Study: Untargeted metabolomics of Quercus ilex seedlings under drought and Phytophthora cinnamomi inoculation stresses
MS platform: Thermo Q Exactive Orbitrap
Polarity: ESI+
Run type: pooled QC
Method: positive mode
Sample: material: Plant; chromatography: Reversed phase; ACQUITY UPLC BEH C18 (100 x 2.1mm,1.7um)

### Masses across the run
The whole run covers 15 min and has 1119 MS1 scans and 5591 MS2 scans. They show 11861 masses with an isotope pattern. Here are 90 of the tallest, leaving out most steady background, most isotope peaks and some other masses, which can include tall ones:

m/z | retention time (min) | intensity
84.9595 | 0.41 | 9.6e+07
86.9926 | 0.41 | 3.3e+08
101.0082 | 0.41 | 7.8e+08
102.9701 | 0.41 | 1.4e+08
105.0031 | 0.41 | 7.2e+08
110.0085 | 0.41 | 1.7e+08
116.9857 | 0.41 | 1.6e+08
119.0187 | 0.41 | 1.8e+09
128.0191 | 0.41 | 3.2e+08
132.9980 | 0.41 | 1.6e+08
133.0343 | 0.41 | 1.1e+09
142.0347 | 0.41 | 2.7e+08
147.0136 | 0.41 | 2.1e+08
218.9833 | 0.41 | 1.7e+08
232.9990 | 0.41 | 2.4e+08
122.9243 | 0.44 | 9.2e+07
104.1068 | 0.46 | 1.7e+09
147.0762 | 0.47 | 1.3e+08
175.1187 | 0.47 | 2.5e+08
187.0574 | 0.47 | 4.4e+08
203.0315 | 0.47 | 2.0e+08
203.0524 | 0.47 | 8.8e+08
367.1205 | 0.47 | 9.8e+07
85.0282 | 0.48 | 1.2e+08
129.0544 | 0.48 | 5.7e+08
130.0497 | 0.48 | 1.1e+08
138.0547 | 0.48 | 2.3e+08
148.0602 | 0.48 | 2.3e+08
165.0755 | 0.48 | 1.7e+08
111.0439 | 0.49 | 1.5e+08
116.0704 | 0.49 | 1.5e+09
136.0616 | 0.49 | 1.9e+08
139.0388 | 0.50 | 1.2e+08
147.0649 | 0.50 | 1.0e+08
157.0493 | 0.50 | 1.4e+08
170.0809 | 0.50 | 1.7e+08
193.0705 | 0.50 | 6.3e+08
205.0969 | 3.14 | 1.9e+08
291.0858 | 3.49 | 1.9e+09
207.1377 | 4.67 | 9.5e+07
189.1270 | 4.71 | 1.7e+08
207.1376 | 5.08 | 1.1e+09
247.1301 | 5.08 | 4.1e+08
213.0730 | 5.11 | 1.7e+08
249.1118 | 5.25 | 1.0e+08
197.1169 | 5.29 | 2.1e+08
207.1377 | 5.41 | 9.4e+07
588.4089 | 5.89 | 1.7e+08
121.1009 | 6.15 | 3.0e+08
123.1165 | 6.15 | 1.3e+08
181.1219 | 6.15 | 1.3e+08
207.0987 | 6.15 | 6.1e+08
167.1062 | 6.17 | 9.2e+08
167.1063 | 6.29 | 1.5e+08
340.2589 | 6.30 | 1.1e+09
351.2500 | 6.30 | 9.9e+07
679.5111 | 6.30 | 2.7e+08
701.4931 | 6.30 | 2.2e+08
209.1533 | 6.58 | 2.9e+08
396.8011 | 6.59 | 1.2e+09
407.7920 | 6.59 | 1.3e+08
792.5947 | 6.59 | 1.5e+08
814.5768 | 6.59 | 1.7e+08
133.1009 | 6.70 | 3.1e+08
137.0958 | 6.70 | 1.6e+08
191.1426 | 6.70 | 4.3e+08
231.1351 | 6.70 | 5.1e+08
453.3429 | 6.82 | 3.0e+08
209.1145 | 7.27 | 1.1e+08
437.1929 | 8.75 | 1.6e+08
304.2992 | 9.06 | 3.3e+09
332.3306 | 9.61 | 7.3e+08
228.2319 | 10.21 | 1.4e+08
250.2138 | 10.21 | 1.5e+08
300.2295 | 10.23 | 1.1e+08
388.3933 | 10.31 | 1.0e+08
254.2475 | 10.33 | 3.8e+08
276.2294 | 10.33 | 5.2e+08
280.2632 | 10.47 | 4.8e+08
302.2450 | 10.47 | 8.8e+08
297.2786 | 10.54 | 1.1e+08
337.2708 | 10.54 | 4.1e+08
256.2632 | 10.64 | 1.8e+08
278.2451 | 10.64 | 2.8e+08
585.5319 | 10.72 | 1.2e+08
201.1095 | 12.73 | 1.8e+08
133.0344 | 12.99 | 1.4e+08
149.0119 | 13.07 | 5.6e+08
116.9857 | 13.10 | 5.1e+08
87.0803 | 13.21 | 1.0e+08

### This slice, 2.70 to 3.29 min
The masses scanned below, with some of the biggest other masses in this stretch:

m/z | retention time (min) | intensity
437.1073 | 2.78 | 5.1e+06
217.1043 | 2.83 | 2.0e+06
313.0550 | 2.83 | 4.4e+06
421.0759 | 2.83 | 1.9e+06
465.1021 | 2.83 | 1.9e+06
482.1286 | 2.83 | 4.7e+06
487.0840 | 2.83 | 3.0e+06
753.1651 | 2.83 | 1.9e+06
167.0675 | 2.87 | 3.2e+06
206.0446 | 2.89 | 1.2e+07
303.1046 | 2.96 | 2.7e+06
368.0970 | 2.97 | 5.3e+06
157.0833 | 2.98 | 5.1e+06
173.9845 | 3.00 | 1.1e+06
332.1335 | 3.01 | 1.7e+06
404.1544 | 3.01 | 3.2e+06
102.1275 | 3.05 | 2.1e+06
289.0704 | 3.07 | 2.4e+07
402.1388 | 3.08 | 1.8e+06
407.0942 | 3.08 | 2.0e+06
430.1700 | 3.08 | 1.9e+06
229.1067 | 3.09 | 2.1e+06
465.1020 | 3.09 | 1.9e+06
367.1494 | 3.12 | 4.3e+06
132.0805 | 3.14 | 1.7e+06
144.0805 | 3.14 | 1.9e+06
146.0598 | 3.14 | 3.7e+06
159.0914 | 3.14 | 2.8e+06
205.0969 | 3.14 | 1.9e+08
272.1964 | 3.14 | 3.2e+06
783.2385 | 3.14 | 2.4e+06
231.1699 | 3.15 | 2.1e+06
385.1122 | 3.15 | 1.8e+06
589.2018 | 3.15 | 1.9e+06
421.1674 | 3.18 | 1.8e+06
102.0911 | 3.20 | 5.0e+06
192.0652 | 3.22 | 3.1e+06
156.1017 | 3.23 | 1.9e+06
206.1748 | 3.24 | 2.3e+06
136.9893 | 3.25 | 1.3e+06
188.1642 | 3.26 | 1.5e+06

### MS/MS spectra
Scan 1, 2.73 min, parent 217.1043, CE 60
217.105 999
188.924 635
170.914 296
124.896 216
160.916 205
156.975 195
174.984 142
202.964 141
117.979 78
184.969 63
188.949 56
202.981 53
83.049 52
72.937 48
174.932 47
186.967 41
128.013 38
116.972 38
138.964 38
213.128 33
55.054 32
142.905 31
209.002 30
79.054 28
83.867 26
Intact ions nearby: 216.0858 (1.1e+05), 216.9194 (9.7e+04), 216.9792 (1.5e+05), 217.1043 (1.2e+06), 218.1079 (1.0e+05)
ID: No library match. No confident formula. Fragments with one fitting formula: 55.054 C4H7+.

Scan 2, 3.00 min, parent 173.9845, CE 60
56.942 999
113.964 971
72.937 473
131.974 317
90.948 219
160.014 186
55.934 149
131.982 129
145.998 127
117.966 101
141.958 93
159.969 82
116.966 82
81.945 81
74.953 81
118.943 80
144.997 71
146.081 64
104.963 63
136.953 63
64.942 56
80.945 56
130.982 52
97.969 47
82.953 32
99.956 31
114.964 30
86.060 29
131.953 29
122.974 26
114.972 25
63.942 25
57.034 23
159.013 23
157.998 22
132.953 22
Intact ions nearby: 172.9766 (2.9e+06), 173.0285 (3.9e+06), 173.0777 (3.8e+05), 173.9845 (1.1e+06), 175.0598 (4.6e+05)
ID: Reads as inorganic or metal-containing ion. (p = 0.80) The spectrum may be mixed.

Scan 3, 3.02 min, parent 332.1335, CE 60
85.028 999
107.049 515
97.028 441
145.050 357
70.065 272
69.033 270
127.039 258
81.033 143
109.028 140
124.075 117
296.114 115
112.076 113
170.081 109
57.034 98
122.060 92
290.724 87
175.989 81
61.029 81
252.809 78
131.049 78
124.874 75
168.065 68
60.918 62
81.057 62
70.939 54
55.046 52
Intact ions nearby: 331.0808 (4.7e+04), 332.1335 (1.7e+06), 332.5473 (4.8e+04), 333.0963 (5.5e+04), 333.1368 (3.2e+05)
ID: Ion formula C14H22NO8+; adduct and structure open. (p = 1.00).
Fragment ions: 57.034 C3H5O+; 61.029 C2H5O2+; 69.033 C4H5O+; 81.033 C5H5O+; 85.028 C4H5O2+; 97.028 C5H5O2+; 107.049 C7H7O+; 109.028 C6H5O2+; 127.039 C6H7O3+; 131.049 C9H7O+; 145.050 C6H9O4+; 168.065 C8H10NO3+; 170.081 C8H12NO3+

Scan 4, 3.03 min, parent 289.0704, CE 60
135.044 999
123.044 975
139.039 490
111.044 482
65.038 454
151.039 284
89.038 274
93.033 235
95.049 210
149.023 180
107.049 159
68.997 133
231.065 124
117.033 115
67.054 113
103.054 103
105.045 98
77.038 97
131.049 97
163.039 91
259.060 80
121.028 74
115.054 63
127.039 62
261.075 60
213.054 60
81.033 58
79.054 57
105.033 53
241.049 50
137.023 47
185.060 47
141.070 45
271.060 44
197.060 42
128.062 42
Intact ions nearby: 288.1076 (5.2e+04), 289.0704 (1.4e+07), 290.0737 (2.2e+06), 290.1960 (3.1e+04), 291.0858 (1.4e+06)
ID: C15H13O6+; most likely C15H12O6 as [M+H]+. No structure assigned. (p = 0.99).
Fragment ions: 65.038 C5H5+; 67.054 C5H7+; 68.997 C3HO2+; 77.038 C6H5+; 79.054 C6H7+; 81.033 C5H5O+; 89.038 C7H5+; 93.033 C6H5O+; 95.049 C6H7O+; 103.054 C8H7+; 105.033 C7H5O+; 107.049 C7H7O+; 111.044 C6H7O2+; 115.054 C9H7+; 117.033 C8H5O+; 121.028 C7H5O2+; 123.044 C7H7O2+; 127.039 C6H7O3+; 131.049 C9H7O+; 135.044 C8H7O2+; 137.023 C7H5O3+; 139.039 C7H7O3+; 141.070 C11H9+; 149.023 C8H5O3+; 151.039 C8H7O3+; 163.039 C9H7O3+; 185.060 C12H9O2+; 197.060 C13H9O2+ (C2H4O4 lost); 213.054 C13H9O3+ (C2H4O3 lost); 231.065 C13H11O4+ (C2H2O2 lost); 241.049 C14H9O4+ (CH4O2 lost); 259.060 C14H11O5+ (CH2O lost); 261.075 C14H13O5+ (CO lost); 271.060 C15H11O5+ (H2O lost)
Chance of each structure for C15H12O6 [M+H]+: 0.11 2-(3,4-dihydroxyphenyl)-2H-chromene-3,5,7-triol, OC1=Cc2c(O)cc(O)cc2OC1c1ccc(O)c(O)c1; 0.03 O=C1Oc2cc(O)cc(O)c2CC1c1ccc(O)cc1O; 0.03 2-(2,6-dihydroxyphenyl)-5,7-dihydroxy-4H-chromen-3-one, O=C1Cc2c(O)cc(O)cc2OC1c1c(O)cccc1O; 0.83 none of these

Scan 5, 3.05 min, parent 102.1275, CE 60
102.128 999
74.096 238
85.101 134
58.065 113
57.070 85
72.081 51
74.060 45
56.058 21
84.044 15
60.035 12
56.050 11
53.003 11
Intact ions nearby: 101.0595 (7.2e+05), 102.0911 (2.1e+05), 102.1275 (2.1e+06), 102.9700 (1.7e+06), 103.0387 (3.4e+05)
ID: C6H16N+; most likely C6H15N as [M+H]+. No structure assigned. (p = 0.91).
Fragment ions: 57.070 C4H9+ (C2H7N lost); 58.065 C3H8N+ (C3H8 lost); 72.081 C4H10N+ (C2H6 lost); 74.096 C4H12N+ (C2H4 lost); 85.101 C6H13+ (NH3 lost); 102.128 C6H16N+ precursor
Chance of each structure for C6H15N [M+H]+: 0.40 Triethylamine, CCN(CC)CC; 0.60 none of these

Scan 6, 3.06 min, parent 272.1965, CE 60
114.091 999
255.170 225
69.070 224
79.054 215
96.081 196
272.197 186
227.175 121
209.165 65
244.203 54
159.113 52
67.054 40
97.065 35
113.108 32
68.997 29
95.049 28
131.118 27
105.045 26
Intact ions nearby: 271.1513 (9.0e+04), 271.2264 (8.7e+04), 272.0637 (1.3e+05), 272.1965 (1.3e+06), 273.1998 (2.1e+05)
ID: C13H26N3O3+; most likely C13H25N3O3 as [M+H]+. No structure assigned. (p = 0.75).
Fragment ions: 67.054 C5H7+; 69.070 C5H9+; 79.054 C6H7+; 96.081 C6H10N+; 114.091 C6H12NO+; 159.113 C7H15N2O2+; 209.165 C12H21N2O+ (CH5NO2 lost); 227.175 C12H23N2O2+ (CH3NO lost); 255.170 C13H23N2O3+ (NH3 lost); 272.197 C13H26N3O3+ precursor
Chance of each structure for C13H25N3O3 [M+H]+: 0.12 NC(=O)CCCCCNC(=O)CCCCCNC=O (in silico); 0.88 none of these

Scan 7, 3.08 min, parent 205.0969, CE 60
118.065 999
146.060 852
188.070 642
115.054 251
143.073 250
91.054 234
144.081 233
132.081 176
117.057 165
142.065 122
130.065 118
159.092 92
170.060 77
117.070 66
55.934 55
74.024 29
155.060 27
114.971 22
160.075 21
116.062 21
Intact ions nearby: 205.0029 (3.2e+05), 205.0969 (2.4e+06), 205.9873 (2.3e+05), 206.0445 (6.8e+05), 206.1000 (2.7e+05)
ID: Putatively Tryptophan (C11H12N2O2, [M+H]+): NC(Cc1c[nH]c2ccccc12)C(=O)O A positional isomer or stereoisomer could give the same spectrum.
Fragment ions: 91.054 C7H7+; 115.054 C9H7+ (C2H6N2O2 lost); 117.057 C8H7N+•; 118.065 C8H8N+ (C3H5NO2 lost); 130.065 C9H8N+ indolylmethyl (quinolinium); 132.081 C9H10N+ (C2H3NO2 lost); 142.065 C10H8N+ (CH5NO2 lost); 143.073 C10H9N+•; 144.081 C10H10N+ (CH3NO2 lost); 146.060 C9H8NO+ (C2H5NO lost); 159.092 C10H11N2+ tryptophan immonium; 170.060 C11H8NO+ (H2O + NH3 lost); 188.070 C11H10NO2+ (NH3 lost)

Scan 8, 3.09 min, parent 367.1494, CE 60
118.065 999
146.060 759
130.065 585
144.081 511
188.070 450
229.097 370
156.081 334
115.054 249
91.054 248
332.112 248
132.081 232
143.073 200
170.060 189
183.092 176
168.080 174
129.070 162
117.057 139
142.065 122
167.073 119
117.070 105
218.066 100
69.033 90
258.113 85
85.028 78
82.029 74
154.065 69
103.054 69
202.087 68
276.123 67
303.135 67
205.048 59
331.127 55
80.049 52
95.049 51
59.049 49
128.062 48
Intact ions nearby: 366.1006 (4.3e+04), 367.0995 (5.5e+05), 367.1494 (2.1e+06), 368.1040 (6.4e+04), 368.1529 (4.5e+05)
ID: [M+H]+ of C17H22N2O7. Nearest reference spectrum 1-beta-D-Glucopyranosyl-L-tryptophan, NC(Cc1cn(C2OC(CO)C(O)C(O)C2O)c2ccccc12)C(=O)O; the fit is partial, so an isomer is as likely.
Fragment ions: 85.028 C4H5O2+; 118.065 C8H8N+; 129.070 C10H9+; 130.065 C9H8N+; 132.081 C9H10N+; 143.073 C10H9N+•; 144.081 C10H10N+; 146.060 C9H8NO+; 156.081 C11H10N+; 168.080 C12H10N+; 170.060 C11H8NO+; 183.092 C12H11N2+; 188.070 C11H10NO2+; 202.087 C12H12NO2+; 218.066 C8H12NO6+; 229.097 C13H13N2O2+; 258.113 C15H16NO3+; 276.123 C15H18NO4+ (C2H5NO3 lost); 303.135 C16H19N2O4+ (CH2O2 + H2O lost); 332.112 C17H18NO6+ (H2O + NH3 lost)

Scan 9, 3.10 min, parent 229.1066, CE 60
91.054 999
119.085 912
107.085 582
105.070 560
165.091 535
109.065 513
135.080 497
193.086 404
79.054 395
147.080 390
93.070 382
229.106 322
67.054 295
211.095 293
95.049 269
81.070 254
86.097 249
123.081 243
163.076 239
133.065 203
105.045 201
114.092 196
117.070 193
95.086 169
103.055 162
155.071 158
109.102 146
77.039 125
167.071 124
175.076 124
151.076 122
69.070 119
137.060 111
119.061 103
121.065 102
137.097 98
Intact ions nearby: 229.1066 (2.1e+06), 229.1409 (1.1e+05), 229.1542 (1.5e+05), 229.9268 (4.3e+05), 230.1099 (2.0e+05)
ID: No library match. No confident formula. Neutral losses: H2O to 211.095, 2 H2O to 193.086, CH2O2 + H2O to 165.091, C6H10O5 to 67.054. Fragments with one fitting formula: 151.076 C9H11O2+, 137.060 C8H9O2+, 135.080 C9H11O+, 119.085 C9H11+, 109.065 C7H9O+, 107.085 C8H11+, 105.070 C8H9+, 95.086 C7H11+, 95.049 C6H7O+, 93.070 C7H9+, 91.054 C7H7+, 86.097 C5H12N+, 81.070 C6H9+, 79.054 C6H7+, 77.039 C6H5+, 69.070 C5H9+, 67.054 C5H7+.

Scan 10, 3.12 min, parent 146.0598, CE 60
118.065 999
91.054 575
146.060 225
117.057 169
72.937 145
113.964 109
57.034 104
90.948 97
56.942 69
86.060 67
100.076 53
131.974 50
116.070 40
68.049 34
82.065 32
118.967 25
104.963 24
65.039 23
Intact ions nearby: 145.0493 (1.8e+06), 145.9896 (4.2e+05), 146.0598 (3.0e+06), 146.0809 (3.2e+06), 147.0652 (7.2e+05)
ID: Elutes with scan 7, whose fragments include this mass, so it may be a piece formed before the scan. From this scan alone: Ion formula C9H8NO+; adduct and structure open. May be an in-source fragment. (p = 1.00).
Fragment ions: 57.034 C3H5O+ (C6H3N lost); 91.054 C7H7+ (C2HNO lost); 117.057 C8H7N+•; 118.065 C8H8N+ (CO lost); 146.060 C9H8NO+ precursor

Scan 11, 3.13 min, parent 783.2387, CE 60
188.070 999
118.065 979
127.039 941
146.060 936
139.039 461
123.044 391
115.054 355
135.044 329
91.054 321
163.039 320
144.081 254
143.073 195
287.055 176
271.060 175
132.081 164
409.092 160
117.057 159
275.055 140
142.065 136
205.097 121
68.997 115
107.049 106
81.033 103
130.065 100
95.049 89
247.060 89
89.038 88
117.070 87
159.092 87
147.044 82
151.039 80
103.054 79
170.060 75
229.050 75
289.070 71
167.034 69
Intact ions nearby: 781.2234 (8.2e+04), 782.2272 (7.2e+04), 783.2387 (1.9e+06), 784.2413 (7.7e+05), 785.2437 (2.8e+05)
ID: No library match. No confident formula. Fragments with one fitting formula: 159.092 C10H11N2+, 144.081 C10H10N+, 142.065 C10H8N+, 139.039 C7H7O3+, 132.081 C9H10N+, 130.065 C9H8N+, 127.039 C6H7O3+, 123.044 C7H7O2+, 118.065 C8H8N+, 117.070 C9H9+, 115.054 C9H7+, 107.049 C7H7O+, 103.054 C8H7+, 95.049 C6H7O+, 91.054 C7H7+, 89.038 C7H5+, 81.033 C5H5O+.

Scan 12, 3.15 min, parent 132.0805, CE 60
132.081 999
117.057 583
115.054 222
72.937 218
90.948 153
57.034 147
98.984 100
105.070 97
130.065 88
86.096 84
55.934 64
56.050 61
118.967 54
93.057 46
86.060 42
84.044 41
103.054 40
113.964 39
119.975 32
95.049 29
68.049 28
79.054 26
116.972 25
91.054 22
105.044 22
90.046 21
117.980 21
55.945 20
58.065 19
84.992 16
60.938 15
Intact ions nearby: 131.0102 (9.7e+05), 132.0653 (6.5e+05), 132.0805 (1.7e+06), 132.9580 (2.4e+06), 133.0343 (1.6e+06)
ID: Elutes with scan 7, which has this ion among its fragments, so it may be a piece formed before the scan. Going by this scan only: Ion formula C9H10N+; adduct and structure open. (p = 1.00).
Fragment ions: 56.050 C3H6N+ (C6H4 lost); 68.049 C4H6N+ (C5H4 lost); 79.054 C6H7+ (C3H3N lost); 103.054 C8H7+ (CH3N lost); 105.070 C8H9+ (HCN lost); 115.054 C9H7+ (NH3 lost); 117.057 C8H7N+•; 132.081 C9H10N+ precursor

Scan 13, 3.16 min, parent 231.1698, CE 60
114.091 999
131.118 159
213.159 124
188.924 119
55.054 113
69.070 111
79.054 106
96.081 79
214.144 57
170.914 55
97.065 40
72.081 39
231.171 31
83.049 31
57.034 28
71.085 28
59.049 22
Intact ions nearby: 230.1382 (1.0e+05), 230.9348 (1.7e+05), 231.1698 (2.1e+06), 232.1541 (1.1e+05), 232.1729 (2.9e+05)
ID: Ion formula C11H23N2O3+; adduct and structure open. (p = 0.96).
Fragment ions: 55.054 C4H7+; 69.070 C5H9+; 79.054 C6H7+; 96.081 C6H10N+; 114.091 C6H12NO+; 131.118 C6H15N2O+; 213.159 C11H21N2O2+ (H2O lost); 214.144 C11H20NO3+ (NH3 lost); 231.171 C11H23N2O3+ precursor
Chance of each structure for C11H22N2O3 [M+H]+: 0.24 6-(5-hydroxypentanoylamino)hexanamide, NC(=O)CCCCCNC(=O)CCCCO; 0.76 none of these

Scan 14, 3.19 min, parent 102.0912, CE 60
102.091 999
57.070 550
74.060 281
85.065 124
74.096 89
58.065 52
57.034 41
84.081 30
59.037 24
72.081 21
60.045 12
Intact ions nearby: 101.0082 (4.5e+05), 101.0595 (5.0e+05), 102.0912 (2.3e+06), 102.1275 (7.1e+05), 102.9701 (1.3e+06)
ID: Ion formula C5H12NO+; adduct and structure open. (p = 1.00). Class: Fatty Acyls.
Fragment ions: 57.034 C3H5O+ (C2H7N lost); 57.070 C4H9+ (CH3NO lost); 58.065 C3H8N+ (C2H4O lost); 74.060 C3H8NO+ (C2H4 lost); 74.096 C4H12N+ (CO lost); 84.081 C5H10N+ (H2O lost); 85.065 C5H9O+ (NH3 lost); 102.091 C5H12NO+ precursor

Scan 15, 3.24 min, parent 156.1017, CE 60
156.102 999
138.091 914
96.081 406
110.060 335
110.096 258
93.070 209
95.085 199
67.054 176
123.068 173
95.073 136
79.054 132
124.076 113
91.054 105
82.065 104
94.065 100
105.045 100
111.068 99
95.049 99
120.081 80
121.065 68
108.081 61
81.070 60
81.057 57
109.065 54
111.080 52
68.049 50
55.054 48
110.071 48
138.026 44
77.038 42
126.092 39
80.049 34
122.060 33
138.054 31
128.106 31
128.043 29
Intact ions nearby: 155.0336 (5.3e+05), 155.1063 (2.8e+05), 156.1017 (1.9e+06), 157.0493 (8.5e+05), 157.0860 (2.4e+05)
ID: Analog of 5-acetyl-2,6-dimethyl-2,3-dihydro-1H-pyridin-4-one (CC(=O)C1=C(C)NC(C)CC1=O); mass difference -12.0000, -C. Formula C8H13NO2, [M+H]+. The scaffold is a hypothesis.
Fragment ions: 67.054 C5H7+ (C3H7NO2 lost); 68.049 C4H6N+ (C4H8O2 lost); 77.038 C6H5+; 79.054 C6H7+ (C2H7NO2 lost); 80.049 C5H6N+ (C3H8O2 lost); 81.070 C6H9+ (C2H5NO2 lost); 82.065 C5H8N+ (C3H6O2 lost); 91.054 C7H7+; 93.070 C7H9+ (CH5NO2 lost); 94.065 C6H8N+ (C2H6O2 lost); 95.049 C6H7O+ (C2H7NO lost); 96.081 C6H10N+ (C2H4O2 lost); 108.081 C7H10N+ (CH4O2 lost); 109.065 C7H9O+ (CH5NO lost); 110.060 C6H8NO+ (C2H6O lost); 110.096 C7H12N+ (CH2O2 lost); 120.081 C8H10N+ (2 H2O lost); 121.065 C8H9O+ (H2O + NH3 lost); 122.060 C7H8NO+; 123.068 C7H9NO+•; 126.092 C7H12NO+ (CH2O lost); 138.091 C8H12NO+ (H2O lost); 156.102 C8H14NO2+ precursor

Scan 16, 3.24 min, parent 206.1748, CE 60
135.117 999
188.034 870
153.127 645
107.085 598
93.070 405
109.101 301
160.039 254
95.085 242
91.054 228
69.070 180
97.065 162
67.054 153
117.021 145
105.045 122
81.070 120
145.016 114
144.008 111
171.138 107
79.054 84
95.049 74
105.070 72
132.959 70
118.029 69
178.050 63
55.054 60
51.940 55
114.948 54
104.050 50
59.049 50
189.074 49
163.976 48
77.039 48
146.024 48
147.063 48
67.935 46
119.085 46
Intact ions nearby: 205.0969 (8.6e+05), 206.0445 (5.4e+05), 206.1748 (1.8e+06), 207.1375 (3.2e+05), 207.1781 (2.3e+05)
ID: C10H24NO3+; most likely C10H20O3 as [M+NH4]+. No structure assigned. (p = 0.93).
Fragment ions: 55.054 C4H7+; 59.049 C3H7O+; 67.054 C5H7+; 69.070 C5H9+; 77.039 C6H5+; 79.054 C6H7+; 81.070 C6H9+; 91.054 C7H7+; 93.070 C7H9+; 95.049 C6H7O+; 95.085 C7H11+; 97.065 C6H9O+; 105.070 C8H9+; 107.085 C8H11+; 109.101 C8H13+; 135.117 C10H15+; 153.127 C10H17O+ (2 H2O + NH3 lost); 171.138 C10H19O2+ (H2O + NH3 lost)
Chance of each structure for C10H20O3 [M+NH4]+: 0.11 p-Menthane-1,2,8-triol, CC(C)(O)C1CCC(C)(O)C(O)C1; 0.89 none of these

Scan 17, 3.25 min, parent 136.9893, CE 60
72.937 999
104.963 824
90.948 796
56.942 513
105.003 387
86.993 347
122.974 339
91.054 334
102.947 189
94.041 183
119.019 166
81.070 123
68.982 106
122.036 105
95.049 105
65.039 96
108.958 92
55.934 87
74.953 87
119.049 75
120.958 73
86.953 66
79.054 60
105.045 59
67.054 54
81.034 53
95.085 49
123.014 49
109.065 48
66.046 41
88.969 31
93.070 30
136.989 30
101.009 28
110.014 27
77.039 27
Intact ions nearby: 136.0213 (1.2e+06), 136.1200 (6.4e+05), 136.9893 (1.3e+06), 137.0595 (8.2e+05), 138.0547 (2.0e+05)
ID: Reads as inorganic or metal-containing ion. (p = 0.80) The spectrum may be mixed.

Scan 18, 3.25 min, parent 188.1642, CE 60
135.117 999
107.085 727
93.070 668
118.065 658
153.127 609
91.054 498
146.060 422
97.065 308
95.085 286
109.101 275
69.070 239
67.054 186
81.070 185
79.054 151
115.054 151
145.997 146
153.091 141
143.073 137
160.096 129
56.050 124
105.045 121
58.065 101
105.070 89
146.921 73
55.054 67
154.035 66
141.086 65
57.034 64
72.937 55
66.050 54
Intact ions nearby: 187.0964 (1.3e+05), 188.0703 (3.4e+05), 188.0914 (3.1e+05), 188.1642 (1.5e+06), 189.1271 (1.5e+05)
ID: C10H22NO2+; most likely C10H18O2 as [M+NH4]+. No structure assigned. (p = 0.94).
Fragment ions: 55.054 C4H7+; 57.034 C3H5O+; 67.054 C5H7+; 69.070 C5H9+; 79.054 C6H7+; 81.070 C6H9+; 91.054 C7H7+; 93.070 C7H9+; 95.085 C7H11+; 97.065 C6H9O+; 107.085 C8H11+; 109.101 C8H13+; 135.117 C10H15+ (2 H2O + NH3 lost); 153.127 C10H17O+ (H2O + NH3 lost)
Chance of each structure for C10H18O2 [M+NH4]+: 0.11 2-exo-hydroxy-1,8-cineole, CC1(C)OC2(C)CCC1CC2O; 0.11 Sobrerol, CC1=CCC(C(C)(C)O)CC1O; 0.78 none of these

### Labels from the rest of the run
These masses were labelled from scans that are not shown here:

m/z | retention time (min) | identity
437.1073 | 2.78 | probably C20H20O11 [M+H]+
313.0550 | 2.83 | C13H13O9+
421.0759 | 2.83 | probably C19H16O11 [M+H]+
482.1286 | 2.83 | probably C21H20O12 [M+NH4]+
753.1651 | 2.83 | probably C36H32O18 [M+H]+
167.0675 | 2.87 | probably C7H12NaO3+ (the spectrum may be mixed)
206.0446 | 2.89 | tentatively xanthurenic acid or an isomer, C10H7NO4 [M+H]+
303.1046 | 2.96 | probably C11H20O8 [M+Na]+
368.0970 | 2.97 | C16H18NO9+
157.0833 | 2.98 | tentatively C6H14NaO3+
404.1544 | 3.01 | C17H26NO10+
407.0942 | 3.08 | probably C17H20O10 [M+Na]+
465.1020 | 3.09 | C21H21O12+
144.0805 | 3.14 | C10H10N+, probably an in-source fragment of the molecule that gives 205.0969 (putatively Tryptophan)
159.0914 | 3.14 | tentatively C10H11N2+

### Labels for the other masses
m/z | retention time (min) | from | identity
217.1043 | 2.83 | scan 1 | unknown
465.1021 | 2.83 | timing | probably [M+H]+ of the molecule that gives 482.1286 (C21H20O12)
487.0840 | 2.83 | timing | probably [M+Na]+ of the molecule that gives 482.1286 (C21H20O12)
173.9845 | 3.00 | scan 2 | probably an inorganic or metal-containing ion
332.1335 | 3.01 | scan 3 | C14H22NO8+
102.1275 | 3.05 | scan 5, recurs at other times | probably C6H15N [M+H]+ (perhaps background, or a peak's tail)
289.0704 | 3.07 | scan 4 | probably C15H12O6 [M+H]+
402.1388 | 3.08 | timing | probably [M+NH4]+ of the molecule that gives 407.0942 (C17H20O10)
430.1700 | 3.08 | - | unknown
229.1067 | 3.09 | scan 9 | unknown
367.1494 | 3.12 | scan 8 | tentatively 1-beta-D-Glucopyranosyl-L-tryptophan or an isomer, C17H22N2O7 [M+H]+
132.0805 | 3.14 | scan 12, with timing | C9H10N+, probably an in-source fragment of the molecule that gives 205.0969 (putatively Tryptophan)
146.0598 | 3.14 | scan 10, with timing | C9H8NO+, probably an in-source fragment of the molecule that gives 205.0969 (putatively Tryptophan)
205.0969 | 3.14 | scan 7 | putatively Tryptophan, C11H12N2O2 [M+H]+
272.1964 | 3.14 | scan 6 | probably C13H25N3O3 [M+H]+
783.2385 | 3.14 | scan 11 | unknown
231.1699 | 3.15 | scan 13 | C11H23N2O3+
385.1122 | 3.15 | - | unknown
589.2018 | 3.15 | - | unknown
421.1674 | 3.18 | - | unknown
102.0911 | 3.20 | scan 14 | C5H12NO+
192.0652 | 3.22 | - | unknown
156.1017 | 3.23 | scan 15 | probably C8H13NO2 [M+H]+
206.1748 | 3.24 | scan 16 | probably C10H20O3 [M+NH4]+
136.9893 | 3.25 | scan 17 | probably an inorganic or metal-containing ion
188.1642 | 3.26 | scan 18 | probably C10H18O2 [M+NH4]+

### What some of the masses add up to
- At 2.83 min, 3 masses probably come from one molecule, C21H20O12: 482.1286 [M+NH4]+, 465.1021 [M+H]+ and 487.0840 [M+Na]+.
- At 3.08 min, 2 masses probably come from one molecule, C17H20O10: 407.0942 [M+Na]+ and 402.1388 [M+NH4]+.
- At 3.14 min, 4 masses probably come from one molecule, putatively Tryptophan (C11H12N2O2): 205.0969 [M+H]+, 132.0805 fragment, 144.0805 fragment and 146.0598 fragment.